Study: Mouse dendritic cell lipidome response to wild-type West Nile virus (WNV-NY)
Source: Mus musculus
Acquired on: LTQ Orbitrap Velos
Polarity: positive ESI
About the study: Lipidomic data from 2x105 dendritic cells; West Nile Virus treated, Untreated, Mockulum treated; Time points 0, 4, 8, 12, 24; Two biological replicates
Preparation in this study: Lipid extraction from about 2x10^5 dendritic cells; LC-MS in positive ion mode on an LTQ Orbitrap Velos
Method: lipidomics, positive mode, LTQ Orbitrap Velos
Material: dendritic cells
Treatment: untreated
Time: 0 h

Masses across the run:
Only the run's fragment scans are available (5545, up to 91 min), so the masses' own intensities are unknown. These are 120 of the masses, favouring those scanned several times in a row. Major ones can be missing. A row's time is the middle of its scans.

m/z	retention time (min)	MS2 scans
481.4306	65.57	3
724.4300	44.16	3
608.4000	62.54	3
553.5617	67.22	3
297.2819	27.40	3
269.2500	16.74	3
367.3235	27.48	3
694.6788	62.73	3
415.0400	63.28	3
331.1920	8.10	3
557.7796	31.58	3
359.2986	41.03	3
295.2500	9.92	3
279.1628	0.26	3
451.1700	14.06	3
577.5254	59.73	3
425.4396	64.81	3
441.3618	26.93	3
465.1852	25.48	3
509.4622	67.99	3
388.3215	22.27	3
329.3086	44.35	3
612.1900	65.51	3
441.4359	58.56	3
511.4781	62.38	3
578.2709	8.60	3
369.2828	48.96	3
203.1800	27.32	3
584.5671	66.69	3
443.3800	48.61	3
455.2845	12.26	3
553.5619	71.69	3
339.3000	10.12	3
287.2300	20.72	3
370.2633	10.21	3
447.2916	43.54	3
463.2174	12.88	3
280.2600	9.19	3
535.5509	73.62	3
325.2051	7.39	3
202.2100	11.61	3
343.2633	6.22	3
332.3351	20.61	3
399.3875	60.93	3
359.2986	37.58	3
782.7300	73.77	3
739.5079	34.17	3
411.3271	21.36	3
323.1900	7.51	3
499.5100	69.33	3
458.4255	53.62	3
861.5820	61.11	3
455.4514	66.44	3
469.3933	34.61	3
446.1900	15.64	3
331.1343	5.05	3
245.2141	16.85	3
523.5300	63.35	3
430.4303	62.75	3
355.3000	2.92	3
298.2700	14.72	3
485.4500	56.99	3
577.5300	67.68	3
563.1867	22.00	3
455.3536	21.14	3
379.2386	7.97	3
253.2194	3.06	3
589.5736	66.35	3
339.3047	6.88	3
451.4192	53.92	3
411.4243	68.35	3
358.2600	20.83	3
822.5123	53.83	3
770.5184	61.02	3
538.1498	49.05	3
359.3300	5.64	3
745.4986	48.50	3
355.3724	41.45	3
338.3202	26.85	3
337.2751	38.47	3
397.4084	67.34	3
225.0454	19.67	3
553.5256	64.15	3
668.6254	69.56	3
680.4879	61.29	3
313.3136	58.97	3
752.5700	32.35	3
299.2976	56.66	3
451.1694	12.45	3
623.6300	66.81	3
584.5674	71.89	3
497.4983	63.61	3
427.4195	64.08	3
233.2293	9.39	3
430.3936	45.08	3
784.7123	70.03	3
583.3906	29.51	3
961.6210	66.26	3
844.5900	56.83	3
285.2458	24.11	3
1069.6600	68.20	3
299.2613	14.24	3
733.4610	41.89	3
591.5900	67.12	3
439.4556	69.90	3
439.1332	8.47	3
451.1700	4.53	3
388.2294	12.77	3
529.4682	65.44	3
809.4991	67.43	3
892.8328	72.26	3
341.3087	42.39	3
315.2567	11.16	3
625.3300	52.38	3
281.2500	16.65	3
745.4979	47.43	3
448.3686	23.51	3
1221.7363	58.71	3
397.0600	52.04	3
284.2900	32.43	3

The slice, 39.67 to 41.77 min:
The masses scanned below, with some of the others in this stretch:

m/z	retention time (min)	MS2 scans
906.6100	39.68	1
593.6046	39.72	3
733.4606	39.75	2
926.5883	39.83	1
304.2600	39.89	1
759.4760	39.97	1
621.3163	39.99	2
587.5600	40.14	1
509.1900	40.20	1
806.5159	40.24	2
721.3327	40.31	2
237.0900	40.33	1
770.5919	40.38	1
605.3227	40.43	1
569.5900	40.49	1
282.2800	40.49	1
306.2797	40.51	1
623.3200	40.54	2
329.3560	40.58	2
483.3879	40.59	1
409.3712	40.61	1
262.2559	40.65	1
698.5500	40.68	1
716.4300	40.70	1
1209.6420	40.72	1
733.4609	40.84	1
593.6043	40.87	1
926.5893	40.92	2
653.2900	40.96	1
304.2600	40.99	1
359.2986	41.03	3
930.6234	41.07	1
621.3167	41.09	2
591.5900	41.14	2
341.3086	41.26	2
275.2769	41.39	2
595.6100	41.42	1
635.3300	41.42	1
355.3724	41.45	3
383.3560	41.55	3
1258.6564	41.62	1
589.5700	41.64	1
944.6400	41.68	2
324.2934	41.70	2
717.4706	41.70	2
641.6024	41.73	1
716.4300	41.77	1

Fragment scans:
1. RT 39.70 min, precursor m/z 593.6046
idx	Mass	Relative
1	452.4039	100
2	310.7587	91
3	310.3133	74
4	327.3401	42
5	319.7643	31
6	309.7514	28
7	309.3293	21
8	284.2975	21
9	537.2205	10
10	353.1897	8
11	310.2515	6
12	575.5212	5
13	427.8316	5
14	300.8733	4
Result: Tentative composition C38H77N2O2+.

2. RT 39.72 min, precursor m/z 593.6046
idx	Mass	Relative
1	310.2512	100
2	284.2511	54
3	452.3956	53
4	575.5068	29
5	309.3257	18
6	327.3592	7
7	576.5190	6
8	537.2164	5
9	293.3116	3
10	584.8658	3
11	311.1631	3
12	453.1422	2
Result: Tentative composition C38H77N2O2+. A better scan would help confirm this.

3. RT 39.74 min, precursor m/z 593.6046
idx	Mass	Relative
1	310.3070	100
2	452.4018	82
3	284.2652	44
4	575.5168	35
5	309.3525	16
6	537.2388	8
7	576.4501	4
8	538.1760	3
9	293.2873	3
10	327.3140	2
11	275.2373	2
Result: Tentative composition C38H77N2O2+. A better scan would help confirm this. Some main peaks are unassigned, so the spectrum may be mixed.

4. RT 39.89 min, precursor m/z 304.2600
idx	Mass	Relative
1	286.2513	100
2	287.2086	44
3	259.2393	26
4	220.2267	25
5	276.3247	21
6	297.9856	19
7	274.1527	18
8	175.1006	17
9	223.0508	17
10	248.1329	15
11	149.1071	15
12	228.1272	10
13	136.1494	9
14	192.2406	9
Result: Tentative composition C18H35NNaO+. Another ion of the same compound would help confirm this.

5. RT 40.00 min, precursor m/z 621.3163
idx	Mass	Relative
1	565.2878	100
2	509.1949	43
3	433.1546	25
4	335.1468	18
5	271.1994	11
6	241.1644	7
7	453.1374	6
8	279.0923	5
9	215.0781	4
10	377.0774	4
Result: C33H51O7P2+; most likely C33H50O7P2 as [M+H]+. No structure assigned. Class: Benzene and substituted derivatives. A better scan would help confirm this.
Possible structures for C33H50O7P2 [M+H]+ (probability): CC(C)(C)c1ccc(OP2OCC3(CO2)COP(=O)(Oc2ccc(C(C)(C)C)cc2C(C)(C)C)OC3)c(C(C)(C)C)c1 0.29; CC(C)(C)c1ccc(OP2(=O)OCC3(CO2)COP(=O)(c2ccc(C(C)(C)C)cc2C(C)(C)C)OC3)c(C(C)(C)C)c1 (in silico) 0.03; something else 0.68
Annotated peaks: 433.1546 C19H31O7P2+; 509.1949 C25H35O7P2+; 565.2878 C30H47O6P2+ (C3H4O lost)

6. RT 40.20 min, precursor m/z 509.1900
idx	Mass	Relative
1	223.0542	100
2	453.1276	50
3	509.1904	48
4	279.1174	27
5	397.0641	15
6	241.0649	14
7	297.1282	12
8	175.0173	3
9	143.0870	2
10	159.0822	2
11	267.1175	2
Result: Likely metal adduct ion.

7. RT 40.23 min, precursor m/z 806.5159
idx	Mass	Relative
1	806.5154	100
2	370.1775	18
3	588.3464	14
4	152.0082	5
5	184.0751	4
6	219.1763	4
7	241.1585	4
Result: [M+Na]+ of C48H69N3O6; a weak lead is CC(C)Cc1cc(Cn2c(=O)n(Cc3cc(CC(C)C)c(O)c(C(C)(C)C)c3)c(=O)n(Cc3cc(CC(C)C)c(O)c(C(C)(C)C)c3)c2=O)cc(C(C)(C)C)c1O or something close to it.
Annotated peaks: 152.0082 C3H3N3NaO3+; 806.5154 C48H69N3NaO6+ precursor

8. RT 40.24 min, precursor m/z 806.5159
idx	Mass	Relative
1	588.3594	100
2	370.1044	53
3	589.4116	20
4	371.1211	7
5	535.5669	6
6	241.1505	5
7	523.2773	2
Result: C48H69N3NaO6+; most likely C48H69N3O6 as [M+Na]+. No structure assigned. Class: Benzene and substituted derivatives. A better scan would help confirm this.
Annotated peaks: 588.3594 C37H47N3NaO2+

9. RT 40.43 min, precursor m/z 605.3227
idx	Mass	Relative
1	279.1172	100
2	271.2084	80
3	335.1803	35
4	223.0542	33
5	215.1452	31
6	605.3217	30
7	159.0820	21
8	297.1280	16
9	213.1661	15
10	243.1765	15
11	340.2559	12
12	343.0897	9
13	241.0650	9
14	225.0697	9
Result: [M+H]+ of C33H50O6P2; probably Bis (2,4-di-tert-butylphenyl) pentaerythritol diphosphite, CC(C)(C)c1ccc(OP2OCC3(CO2)COP(Oc2ccc(C(C)(C)C)cc2C(C)(C)C)OC3)c(C(C)(C)C)c1 or a near isomer. Class: Benzene and substituted derivatives.
Possible structures for C33H50O6P2 [M+H]+ (probability): Bis (2,4-di-tert-butylphenyl) pentaerythritol diphosphite, CC(C)(C)c1ccc(OP2OCC3(CO2)COP(Oc2ccc(C(C)(C)C)cc2C(C)(C)C)OC3)c(C(C)(C)C)c1 0.41; something else 0.59
Annotated peaks: 159.0820 C11H11O+; 213.1661 C16H21+; 215.1452 C15H19O+; 243.1765 C17H23O+; 271.2084 C19H27O+; 343.0897 C15H21O5P2+; 605.3217 C33H51O6P2+ precursor

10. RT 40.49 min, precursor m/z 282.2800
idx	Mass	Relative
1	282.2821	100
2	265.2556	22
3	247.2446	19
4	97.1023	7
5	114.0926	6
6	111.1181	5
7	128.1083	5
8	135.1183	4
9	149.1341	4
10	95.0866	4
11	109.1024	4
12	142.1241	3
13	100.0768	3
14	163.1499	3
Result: A weak lead: FA 18:1 amide, C18H35NO, [M+H]+.
Annotated peaks: 95.0866 C7H11+; 97.1023 C7H13+; 100.0768 C5H10NO+; 109.1024 C8H13+; 111.1181 C8H15+; 114.0926 C6H12NO+; 128.1083 C7H14NO+; 135.1183 C10H15+; 142.1241 C8H16NO+; 149.1341 C11H17+; 247.2446 C18H31+ (H2O + NH3 lost); 265.2556 C18H33O+ (NH3 lost); 282.2821 C18H36NO+ precursor

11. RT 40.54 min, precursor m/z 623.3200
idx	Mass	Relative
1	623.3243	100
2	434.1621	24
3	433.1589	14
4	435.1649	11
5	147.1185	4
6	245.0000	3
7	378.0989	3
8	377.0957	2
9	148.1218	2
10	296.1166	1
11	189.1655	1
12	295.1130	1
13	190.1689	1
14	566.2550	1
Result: Tentative composition C33H51O7P2+. The selected precursor is its M+2 isotope peak.

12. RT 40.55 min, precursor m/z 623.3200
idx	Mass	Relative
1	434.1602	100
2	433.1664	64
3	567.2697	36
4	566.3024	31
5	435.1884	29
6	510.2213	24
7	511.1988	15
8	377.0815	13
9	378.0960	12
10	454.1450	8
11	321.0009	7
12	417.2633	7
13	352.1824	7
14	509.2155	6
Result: Tentative composition C33H51O7P2+. The selected precursor is its M+2 isotope peak.

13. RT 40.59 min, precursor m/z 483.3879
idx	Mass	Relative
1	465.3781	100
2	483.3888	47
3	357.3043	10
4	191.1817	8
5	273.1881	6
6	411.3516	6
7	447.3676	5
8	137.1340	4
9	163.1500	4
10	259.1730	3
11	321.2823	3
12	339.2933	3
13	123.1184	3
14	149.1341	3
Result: Tentative composition C32H51O3+. A better scan would help confirm this.
Annotated peaks: 137.1340 C10H17+; 191.1817 C14H23+; 273.1881 C18H25O2+; 447.3676 C32H47O+ (2 H2O lost); 465.3781 C32H49O2+ (H2O lost); 483.3888 C32H51O3+ precursor

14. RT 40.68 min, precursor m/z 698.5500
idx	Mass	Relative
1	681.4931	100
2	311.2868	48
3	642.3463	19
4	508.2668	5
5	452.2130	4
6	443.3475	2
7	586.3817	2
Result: Likely inorganic or metal-containing ion. A better scan would help confirm this.

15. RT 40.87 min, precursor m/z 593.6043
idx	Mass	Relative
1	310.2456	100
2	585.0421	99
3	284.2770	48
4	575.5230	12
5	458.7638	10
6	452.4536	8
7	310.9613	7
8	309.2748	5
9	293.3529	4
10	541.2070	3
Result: Tentative composition C38H77N2O2+. A better scan would help confirm this. Some main peaks are unassigned, so the spectrum may be mixed.

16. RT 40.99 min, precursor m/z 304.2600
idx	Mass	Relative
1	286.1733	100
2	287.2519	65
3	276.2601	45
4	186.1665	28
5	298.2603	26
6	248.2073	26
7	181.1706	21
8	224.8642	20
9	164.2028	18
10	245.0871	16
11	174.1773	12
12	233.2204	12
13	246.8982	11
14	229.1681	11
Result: Tentative composition C18H35NNaO+. Another ion of the same compound would help confirm this.

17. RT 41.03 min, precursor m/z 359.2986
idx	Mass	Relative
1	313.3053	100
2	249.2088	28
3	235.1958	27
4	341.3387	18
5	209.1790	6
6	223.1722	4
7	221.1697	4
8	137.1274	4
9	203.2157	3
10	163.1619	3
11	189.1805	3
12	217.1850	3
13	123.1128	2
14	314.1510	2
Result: The ion is C24H39O2+. A better scan would help confirm this. Some main peaks are unassigned, so the spectrum may be mixed.

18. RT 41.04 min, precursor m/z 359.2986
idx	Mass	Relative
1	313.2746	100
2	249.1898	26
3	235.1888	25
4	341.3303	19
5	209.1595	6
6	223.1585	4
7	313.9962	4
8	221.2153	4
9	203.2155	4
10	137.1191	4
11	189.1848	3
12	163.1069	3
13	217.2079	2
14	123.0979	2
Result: The ion is C24H39O2+. A better scan would help confirm this. Some main peaks are unassigned, so the spectrum may be mixed.

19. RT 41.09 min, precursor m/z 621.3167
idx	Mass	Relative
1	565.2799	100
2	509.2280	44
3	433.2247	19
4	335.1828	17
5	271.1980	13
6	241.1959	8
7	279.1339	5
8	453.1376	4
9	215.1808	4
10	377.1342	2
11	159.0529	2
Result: The ion is C33H51O7P2+. A better scan would help confirm this.

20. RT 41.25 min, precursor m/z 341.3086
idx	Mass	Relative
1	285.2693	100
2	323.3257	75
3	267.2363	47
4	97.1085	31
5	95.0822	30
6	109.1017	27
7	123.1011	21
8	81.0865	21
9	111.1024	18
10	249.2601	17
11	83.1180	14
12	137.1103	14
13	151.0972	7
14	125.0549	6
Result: The ion is C21H41O3+. A better scan would help confirm this. Some main peaks are unassigned, so the spectrum may be mixed.

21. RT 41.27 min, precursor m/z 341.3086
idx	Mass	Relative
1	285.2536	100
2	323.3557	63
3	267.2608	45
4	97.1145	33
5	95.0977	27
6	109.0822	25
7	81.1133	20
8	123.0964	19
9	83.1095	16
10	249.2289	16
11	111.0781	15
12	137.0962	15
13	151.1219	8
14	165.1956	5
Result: Tentative composition C21H41O3+. A better scan would help confirm this. Some main peaks are unassigned, so the spectrum may be mixed.

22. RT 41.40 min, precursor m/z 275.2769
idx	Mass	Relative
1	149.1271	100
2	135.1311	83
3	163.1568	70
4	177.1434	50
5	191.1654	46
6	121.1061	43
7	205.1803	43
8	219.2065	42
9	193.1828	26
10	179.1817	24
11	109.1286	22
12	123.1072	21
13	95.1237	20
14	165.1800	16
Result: The ion is C20H35+. A better scan would help confirm this. Some main peaks are unassigned, so the spectrum may be mixed.

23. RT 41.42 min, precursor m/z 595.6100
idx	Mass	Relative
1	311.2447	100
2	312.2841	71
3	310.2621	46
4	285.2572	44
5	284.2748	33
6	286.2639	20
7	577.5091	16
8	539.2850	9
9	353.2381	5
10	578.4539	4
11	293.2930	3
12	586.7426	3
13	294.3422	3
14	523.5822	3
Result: Tentative composition C38H77N2O2+. The selected precursor is its M+2 isotope peak.

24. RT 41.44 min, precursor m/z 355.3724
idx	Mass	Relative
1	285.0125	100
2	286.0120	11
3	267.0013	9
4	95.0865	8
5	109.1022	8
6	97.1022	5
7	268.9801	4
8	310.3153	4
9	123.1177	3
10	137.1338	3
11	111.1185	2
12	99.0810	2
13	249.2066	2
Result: Likely siloxane background ion.

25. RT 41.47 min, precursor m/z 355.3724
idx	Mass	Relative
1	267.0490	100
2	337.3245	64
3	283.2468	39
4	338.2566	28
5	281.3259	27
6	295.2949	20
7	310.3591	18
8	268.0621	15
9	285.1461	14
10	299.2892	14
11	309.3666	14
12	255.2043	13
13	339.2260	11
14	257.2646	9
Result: Likely siloxane background ion. A better scan would help confirm this.

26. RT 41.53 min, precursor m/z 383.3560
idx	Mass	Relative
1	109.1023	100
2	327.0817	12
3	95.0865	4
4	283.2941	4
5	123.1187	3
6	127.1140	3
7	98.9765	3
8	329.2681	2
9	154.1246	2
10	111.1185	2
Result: C24H47O3+; most likely C24H46O3 as [M+H]+. No structure assigned. A better scan would help confirm this.
Annotated peaks: 95.0865 C7H11+; 109.1023 C8H13+

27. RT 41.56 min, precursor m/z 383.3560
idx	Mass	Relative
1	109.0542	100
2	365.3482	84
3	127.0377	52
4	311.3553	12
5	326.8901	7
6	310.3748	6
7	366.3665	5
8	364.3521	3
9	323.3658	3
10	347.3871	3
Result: Tentative composition C24H47O3+. A better scan would help confirm this.

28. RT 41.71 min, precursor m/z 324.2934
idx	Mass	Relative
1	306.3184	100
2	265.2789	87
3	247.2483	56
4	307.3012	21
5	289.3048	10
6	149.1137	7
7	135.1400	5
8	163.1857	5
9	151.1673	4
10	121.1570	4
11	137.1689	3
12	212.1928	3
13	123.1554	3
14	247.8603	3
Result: Tentative composition C20H38NO2+. A better scan would help confirm this.

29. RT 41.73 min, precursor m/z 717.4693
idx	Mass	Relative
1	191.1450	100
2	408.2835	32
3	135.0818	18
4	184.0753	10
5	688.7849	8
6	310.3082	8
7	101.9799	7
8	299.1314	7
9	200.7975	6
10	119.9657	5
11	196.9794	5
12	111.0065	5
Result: [M+NH4]+ of C42H57N3O6, probably Antioxidant TH-1790, Cc1cc(C(C)(C)C)c(O)c(C)c1Cn1c(=O)n(Cc2c(C)cc(C(C)(C)C)c(O)c2C)c(=O)n(Cc2c(C)cc(C(C)(C)C)c(O)c2C)c1=O. A better scan would help confirm this.
Possible structures for C42H57N3O6 [M+NH4]+ (probability): Antioxidant TH-1790, Cc1cc(C(C)(C)C)c(O)c(C)c1Cn1c(=O)n(Cc2c(C)cc(C(C)(C)C)c(O)c2C)c(=O)n(Cc2c(C)cc(C(C)(C)C)c(O)c2C)c1=O 0.72; something else 0.28
Annotated peaks: 135.0818 C9H11O+; 191.1450 C13H19O+ from *Cc1c(C)cc(C(C)(C)C)c(O)c1C

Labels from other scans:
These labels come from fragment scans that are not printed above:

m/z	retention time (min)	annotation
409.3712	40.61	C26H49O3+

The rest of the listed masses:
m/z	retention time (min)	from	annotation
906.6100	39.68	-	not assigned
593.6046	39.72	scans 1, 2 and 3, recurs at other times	tentatively C38H77N2O2+ (perhaps background, or a peak's tail)
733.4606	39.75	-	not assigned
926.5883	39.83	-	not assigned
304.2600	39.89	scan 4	tentatively C18H35NNaO+
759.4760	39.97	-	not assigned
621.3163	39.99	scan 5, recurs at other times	probably C33H50O7P2 [M+H]+ (perhaps background, or a peak's tail)
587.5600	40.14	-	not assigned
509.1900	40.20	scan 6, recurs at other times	probably a metal adduct ion (perhaps background, or a peak's tail)
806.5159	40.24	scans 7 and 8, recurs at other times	tentatively CC(C)Cc1cc(Cn2c(=O)n(Cc3cc(CC(C)C)c(O)c(C(C)(C)C)c3)c(=O)n(Cc3cc(CC(C)C)c(O)c(C(C)(C)C)c3)c2=O)cc(C(C)(C)C)c1O or an isomer, C48H69N3O6 [M+Na]+, usually a lab contaminant (perhaps background, or a peak's tail)
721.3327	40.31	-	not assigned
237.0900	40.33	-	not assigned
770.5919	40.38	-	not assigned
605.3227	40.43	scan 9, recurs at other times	likely Bis (2,4-di-tert-butylphenyl) pentaerythritol diphosphite or an isomer, C33H50O6P2 [M+H]+, usually a lab contaminant (perhaps background, or a peak's tail)
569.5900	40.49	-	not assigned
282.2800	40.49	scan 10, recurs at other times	tentatively FA 18:1 amide, C18H35NO [M+H]+, usually a lab contaminant (perhaps background, or a peak's tail)
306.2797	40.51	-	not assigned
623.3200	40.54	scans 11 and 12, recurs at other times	perhaps an isotope peak of C33H51O7P2+ (perhaps background, or a peak's tail)
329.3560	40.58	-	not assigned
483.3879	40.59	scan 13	tentatively C32H51O3+
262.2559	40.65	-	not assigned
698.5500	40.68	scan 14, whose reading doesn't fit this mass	not assigned
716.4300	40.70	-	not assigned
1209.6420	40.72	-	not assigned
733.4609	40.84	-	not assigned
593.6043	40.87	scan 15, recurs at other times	tentatively C38H77N2O2+ (the spectrum may be mixed) (perhaps background, or a peak's tail)
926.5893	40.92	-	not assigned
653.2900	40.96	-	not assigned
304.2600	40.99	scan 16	tentatively C18H35NNaO+
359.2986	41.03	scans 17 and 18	probably C24H39O2+ (the spectrum may be mixed)
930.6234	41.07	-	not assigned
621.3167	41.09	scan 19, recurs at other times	probably C33H51O7P2+ (perhaps background, or a peak's tail)
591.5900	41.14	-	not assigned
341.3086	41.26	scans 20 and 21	probably C21H41O3+ (the spectrum may be mixed)
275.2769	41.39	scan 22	probably C20H35+ (the spectrum may be mixed)
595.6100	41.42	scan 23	perhaps an isotope peak of C38H77N2O2+
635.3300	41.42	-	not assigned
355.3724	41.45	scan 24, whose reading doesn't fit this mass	not assigned
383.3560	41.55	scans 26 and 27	probably C24H46O3 [M+H]+
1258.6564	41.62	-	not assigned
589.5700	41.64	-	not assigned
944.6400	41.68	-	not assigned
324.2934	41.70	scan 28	tentatively C20H38NO2+
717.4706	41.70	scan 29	likely Antioxidant TH-1790, C42H57N3O6 [M+NH4]+, usually a lab contaminant
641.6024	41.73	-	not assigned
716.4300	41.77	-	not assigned